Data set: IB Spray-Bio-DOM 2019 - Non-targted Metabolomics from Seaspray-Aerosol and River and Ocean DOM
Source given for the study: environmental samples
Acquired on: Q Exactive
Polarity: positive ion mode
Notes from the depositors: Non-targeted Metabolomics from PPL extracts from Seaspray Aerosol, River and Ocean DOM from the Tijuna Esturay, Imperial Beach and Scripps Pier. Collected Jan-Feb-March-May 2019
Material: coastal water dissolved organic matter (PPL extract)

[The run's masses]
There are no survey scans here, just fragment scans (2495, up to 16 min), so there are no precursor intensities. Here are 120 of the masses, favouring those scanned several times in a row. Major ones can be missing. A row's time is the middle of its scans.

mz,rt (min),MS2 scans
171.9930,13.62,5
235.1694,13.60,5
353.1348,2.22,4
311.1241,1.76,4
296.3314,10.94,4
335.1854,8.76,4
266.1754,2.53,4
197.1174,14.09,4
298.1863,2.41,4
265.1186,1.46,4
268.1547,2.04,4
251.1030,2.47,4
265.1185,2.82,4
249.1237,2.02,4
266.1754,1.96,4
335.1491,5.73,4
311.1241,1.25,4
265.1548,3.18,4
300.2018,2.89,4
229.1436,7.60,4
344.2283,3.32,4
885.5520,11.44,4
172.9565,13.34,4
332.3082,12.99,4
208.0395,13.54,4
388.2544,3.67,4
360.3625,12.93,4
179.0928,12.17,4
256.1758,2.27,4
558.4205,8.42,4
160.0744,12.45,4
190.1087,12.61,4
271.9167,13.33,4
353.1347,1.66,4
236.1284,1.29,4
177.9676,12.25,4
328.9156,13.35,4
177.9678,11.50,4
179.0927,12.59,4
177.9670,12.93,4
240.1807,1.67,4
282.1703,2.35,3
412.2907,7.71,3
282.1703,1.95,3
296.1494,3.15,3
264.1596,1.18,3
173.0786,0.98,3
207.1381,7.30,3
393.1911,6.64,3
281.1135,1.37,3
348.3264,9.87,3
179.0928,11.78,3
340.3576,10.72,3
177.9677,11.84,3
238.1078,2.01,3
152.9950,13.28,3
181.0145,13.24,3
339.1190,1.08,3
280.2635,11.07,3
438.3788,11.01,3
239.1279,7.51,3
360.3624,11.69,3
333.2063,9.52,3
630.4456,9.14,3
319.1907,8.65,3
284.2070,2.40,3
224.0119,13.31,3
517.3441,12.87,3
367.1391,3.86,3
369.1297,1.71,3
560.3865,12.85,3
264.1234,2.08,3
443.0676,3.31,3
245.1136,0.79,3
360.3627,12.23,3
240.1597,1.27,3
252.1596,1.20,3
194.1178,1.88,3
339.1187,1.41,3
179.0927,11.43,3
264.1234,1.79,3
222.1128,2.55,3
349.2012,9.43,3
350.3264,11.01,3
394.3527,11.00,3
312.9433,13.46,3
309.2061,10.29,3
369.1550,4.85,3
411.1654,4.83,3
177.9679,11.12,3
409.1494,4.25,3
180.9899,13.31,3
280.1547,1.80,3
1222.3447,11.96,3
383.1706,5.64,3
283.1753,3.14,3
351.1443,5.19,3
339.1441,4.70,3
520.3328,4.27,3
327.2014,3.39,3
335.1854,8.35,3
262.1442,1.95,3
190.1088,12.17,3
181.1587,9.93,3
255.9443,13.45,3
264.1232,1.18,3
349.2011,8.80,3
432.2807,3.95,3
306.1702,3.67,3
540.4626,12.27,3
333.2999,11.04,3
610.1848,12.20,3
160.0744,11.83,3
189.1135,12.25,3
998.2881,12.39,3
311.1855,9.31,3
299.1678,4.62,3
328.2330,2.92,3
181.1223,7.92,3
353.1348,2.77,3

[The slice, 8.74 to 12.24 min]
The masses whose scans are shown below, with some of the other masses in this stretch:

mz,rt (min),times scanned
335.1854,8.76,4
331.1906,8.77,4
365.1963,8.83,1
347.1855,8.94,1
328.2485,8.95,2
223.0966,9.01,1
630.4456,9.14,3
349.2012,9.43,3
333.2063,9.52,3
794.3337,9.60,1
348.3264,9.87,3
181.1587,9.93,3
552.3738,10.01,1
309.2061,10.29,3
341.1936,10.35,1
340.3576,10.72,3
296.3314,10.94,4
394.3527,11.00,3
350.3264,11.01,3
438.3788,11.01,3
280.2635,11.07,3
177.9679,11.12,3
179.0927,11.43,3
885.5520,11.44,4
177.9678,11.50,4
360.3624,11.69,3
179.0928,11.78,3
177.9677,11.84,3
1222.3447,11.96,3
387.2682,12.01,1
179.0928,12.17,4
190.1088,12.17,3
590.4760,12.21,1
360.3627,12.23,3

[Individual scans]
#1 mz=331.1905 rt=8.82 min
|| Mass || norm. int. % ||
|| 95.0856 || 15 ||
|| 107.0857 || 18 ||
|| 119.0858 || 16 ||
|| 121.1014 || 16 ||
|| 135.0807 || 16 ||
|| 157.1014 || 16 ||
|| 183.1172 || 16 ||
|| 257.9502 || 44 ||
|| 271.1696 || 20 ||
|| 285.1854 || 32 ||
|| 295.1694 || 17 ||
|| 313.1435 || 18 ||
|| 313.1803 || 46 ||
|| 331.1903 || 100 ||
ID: Ion formula C20H27O4+; adduct and structure open. (p = 1.00).
Peak formulas, by exact mass:
- 95.0856 C7H11+
- 107.0857 C8H11+
- 119.0858 C9H11+
- 121.1014 C9H13+
- 135.0807 C9H11O+
- 157.1014 C12H13+
- 183.1172 C14H15+
- 271.1696 C18H23O2+
- 285.1854 C19H25O2+
- 295.1694 C20H23O2+
- 313.1803 C20H25O3+
- 331.1903 precursor

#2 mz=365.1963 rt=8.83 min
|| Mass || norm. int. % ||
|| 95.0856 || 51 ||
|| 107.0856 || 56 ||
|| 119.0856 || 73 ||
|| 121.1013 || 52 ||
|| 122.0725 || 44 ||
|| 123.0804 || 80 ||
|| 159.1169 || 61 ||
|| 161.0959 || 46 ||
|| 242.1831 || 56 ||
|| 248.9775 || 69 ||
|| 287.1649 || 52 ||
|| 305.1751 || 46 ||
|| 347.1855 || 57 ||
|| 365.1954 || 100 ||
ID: Ion formula C20H29O6+; adduct and structure open. (p = 1.00).
Peak formulas, by exact mass:
- 95.0856 C7H11+
- 107.0856 C8H11+
- 119.0856 C9H11+
- 121.1013 C9H13+
- 122.0725 C8H10O+•
- 123.0804 C8H11O+
- 159.1169 C12H15+
- 161.0959 C11H13O+
- 287.1649 C18H23O3+
- 305.1751 C18H25O4+
- 347.1855 C20H27O5+
- 365.1954 precursor

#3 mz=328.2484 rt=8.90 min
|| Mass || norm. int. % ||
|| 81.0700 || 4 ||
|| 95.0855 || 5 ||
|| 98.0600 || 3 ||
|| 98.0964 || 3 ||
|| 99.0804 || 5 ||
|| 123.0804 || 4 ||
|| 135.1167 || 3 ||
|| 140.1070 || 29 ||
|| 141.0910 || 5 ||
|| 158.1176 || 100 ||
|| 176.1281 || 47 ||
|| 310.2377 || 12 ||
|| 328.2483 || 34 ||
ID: [M+H]+ of C18H33NO4; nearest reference CC(C)CC1NC(=O)CCCCCCCC(C)OC(=O)CC1O, or a close isomer.
Peak formulas, by exact mass:
- 123.0804 C8H11O+
- 135.1167 C10H15+
- 140.1070 C8H14NO+
- 158.1176 C8H16NO2+
- 176.1281 C8H18NO3+
- 310.2377 C18H32NO3+
- 328.2483 precursor

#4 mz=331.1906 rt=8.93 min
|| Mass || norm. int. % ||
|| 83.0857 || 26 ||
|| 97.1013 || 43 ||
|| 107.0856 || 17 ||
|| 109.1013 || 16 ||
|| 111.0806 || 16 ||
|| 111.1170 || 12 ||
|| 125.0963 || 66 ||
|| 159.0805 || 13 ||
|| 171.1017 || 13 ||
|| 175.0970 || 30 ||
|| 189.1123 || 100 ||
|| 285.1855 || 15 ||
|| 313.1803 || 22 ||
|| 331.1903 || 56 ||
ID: Ion formula C20H27O4+; adduct and structure open. (p = 1.00).
Peak formulas, by exact mass:
- 83.0857 C6H11+
- 97.1013 C7H13+
- 107.0856 C8H11+
- 109.1013 C8H13+
- 111.0806 C7H11O+
- 111.1170 C8H15+
- 125.0963 C8H13O+
- 159.0805 C11H11O+
- 171.1017 C9H15O3+
- 175.0970 C8H15O4+
- 189.1123 C9H17O4+
- 285.1855 C19H25O2+
- 313.1803 C20H25O3+
- 331.1903 precursor

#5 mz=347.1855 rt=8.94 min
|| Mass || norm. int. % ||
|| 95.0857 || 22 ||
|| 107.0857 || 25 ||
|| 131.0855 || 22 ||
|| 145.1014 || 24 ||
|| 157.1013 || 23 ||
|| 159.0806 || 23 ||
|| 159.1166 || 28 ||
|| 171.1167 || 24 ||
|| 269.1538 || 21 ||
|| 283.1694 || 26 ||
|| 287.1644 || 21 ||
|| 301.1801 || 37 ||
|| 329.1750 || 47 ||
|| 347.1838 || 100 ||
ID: Ion formula C20H27O5+; adduct and structure open. (p = 0.99).
Peak formulas, by exact mass:
- 95.0857 C7H11+
- 107.0857 C8H11+
- 131.0855 C10H11+
- 145.1014 C11H13+
- 157.1013 C12H13+
- 159.0806 C11H11O+
- 159.1166 C12H15+
- 171.1167 C13H15+
- 269.1538 C18H21O2+
- 283.1694 C19H23O2+
- 287.1644 C18H23O3+
- 301.1801 C19H25O3+
- 329.1750 C20H25O4+
- 347.1838 precursor

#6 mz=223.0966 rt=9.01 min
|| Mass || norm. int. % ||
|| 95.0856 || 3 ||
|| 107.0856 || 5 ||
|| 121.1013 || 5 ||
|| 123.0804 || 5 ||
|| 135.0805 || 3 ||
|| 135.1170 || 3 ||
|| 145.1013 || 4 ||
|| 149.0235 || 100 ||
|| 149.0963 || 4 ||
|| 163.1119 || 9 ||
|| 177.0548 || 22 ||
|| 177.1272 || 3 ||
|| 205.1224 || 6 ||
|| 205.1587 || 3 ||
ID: [M+H]+ of C12H14O4; a weak lead is Diethyl phthalate, CCOC(=O)c1ccccc1C(=O)OCC or something close to it. (p = 0.61).
Structure candidates for C12H14O4 [M+H]+, most likely first:
- Diethyl phthalate, CCOC(=O)c1ccccc1C(=O)OCC: 47%
- other: 53%
Peak formulas, by exact mass:
- 107.0856 C8H11+
- 121.1013 C9H13+
- 123.0804 C8H11O+
- 145.1013 C11H13+
- 149.0235 C8H5O3+
- 177.0548 C10H9O3+

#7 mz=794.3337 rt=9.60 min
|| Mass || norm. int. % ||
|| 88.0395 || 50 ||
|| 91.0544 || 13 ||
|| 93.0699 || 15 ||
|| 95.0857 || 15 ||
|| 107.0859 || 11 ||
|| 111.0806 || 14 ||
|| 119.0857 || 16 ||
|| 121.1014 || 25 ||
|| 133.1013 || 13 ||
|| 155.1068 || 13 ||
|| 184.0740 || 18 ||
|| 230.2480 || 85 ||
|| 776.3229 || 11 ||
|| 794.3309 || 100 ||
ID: Precursor loses H2O to 776.3229. By mass alone: 155.1068 C9H15O2+, 133.1013 C10H13+, 121.1014 C9H13+, 119.0857 C9H11+, 111.0806 C7H11O+, 107.0859 C8H11+, 95.0857 C7H11+, 93.0699 C7H9+, 91.0544 C7H7+, 88.0395 C3H6NO2+. Often a marker: 91.0544 (benzyl or tropylium); isomers are possible.

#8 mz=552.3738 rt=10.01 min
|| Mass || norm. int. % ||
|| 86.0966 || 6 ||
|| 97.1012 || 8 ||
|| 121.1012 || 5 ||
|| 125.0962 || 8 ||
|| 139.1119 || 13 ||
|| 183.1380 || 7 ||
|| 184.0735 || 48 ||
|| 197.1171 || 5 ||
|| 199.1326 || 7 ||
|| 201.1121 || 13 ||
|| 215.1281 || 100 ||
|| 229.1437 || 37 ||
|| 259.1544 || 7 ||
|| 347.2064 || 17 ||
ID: By mass alone: 139.1119 C9H15O+, 125.0962 C8H13O+, 97.1012 C7H13+, 86.0966 C5H12N+.

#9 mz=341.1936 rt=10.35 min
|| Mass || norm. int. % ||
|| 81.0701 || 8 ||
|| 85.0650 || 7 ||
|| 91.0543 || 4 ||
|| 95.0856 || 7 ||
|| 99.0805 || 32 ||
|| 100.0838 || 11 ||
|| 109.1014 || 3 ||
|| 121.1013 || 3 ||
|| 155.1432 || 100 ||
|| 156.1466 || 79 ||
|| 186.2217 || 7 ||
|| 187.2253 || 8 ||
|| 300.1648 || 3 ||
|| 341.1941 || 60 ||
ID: Ion formula probably C16H30NaO6+. Another ion of the same compound would help confirm this. (p = 0.64).
Peak formulas, by exact mass:
- 81.0701 C6H9+
- 85.0650 C5H9O+
- 91.0543 C7H7+
- 95.0856 C7H11+
- 99.0805 C6H11O+
- 155.1432 C10H19O+
- 341.1941 precursor

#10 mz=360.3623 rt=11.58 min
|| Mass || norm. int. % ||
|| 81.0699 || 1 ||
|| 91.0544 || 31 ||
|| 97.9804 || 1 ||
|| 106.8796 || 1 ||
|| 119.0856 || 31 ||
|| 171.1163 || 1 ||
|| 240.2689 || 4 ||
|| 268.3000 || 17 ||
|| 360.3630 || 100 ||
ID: [M]+ of C25H46N; a weak lead is (4-ethylphenyl)methyl-dimethyl-tetradecylazanium, CCCCCCCCCCCCCC[N+](C)(C)Cc1ccc(CC)cc1 or something close to it. (p = 0.51).
Structure candidates for C25H46N [M]+, most likely first:
- (4-ethylphenyl)methyl-dimethyl-tetradecylazanium, CCCCCCCCCCCCCC[N+](C)(C)Cc1ccc(CC)cc1: 30%
- Cetalkonium, CCCCCCCCCCCCCCCC[N+](C)(C)Cc1ccccc1: 13%
- other: 57%
Peak formulas, by exact mass:
- 91.0544 C7H7+
- 119.0856 C9H11+
- 240.2689 C16H34N+
- 268.3000 C18H38N+
- 360.3630 precursor

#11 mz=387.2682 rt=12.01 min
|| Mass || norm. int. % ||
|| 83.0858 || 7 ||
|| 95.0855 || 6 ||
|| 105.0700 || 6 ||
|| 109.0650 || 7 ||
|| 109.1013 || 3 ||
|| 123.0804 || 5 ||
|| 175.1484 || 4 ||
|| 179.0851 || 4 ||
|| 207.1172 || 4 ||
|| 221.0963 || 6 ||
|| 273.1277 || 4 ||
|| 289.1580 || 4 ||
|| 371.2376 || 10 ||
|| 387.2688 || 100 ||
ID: Ranked ion formulas (unconfirmed): C28H35O+ 0.77. If C28H35O+: fragment formulas: 371.2376 C27H31O+, 289.1580 C21H21O+, 273.1277 C20H17O+, 221.0963 C16H13O+, 207.1172 C16H15+, 179.0851 C14H11+, 175.1484 C13H19+, 123.0804 C8H11O+, 109.1013 C8H13+, 109.0650 C7H9O+, 105.0700 C8H9+, 95.0855 C7H11+, 83.0858 C6H11+.

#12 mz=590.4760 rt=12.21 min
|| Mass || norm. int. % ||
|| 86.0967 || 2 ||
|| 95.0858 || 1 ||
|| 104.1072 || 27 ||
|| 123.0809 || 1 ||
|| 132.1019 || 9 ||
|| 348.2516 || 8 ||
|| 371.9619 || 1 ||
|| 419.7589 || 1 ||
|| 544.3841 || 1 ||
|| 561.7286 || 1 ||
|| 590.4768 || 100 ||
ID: Ion formula probably C34H65NNaO5+. Another ion of the same compound would help confirm this. (p = 0.80).
Peak formulas, by exact mass:
- 86.0967 C5H12N+
- 104.1072 C5H14NO+
- 123.0809 C8H11O+
- 132.1019 C6H14NO2+
- 348.2516 C19H35NNaO3+
- 590.4768 precursor

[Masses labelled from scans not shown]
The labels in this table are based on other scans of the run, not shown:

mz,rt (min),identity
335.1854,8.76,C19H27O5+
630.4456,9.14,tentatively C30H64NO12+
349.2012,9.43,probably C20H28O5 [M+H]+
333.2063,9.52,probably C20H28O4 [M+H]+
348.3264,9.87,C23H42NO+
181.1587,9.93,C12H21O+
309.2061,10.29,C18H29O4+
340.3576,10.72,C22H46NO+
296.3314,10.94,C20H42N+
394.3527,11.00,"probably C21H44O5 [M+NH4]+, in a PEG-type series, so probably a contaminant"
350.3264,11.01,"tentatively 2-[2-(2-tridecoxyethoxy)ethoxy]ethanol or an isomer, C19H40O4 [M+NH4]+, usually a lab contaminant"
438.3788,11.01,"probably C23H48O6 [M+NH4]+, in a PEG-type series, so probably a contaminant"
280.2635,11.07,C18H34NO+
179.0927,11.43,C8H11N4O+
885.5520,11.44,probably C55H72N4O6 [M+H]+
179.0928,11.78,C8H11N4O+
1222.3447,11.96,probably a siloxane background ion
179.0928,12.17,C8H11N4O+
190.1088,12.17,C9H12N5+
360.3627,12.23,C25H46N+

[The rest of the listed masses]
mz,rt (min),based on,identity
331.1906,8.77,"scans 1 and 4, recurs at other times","C20H27O4+ (perhaps background, or a peak's tail)"
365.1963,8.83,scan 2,C20H29O6+
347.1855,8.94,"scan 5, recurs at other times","C20H27O5+ (perhaps background, or a peak's tail)"
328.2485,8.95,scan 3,"tentatively CC(C)CC1NC(=O)CCCCCCCC(C)OC(=O)CC1O or an isomer, C18H33NO4 [M+H]+"
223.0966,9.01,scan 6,"tentatively Diethyl phthalate or an isomer, C12H14O4 [M+H]+, usually a lab contaminant"
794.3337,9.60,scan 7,unassigned
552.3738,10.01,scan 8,unassigned
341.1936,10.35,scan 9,tentatively C16H30NaO6+
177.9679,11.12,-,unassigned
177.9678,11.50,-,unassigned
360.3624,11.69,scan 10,"tentatively (4-ethylphenyl)methyl-dimethyl-tetradecylazanium or an isomer, C25H46N [M]+, usually a lab contaminant"
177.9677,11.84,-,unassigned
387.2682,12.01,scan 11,unassigned
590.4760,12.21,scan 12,tentatively C34H65NNaO5+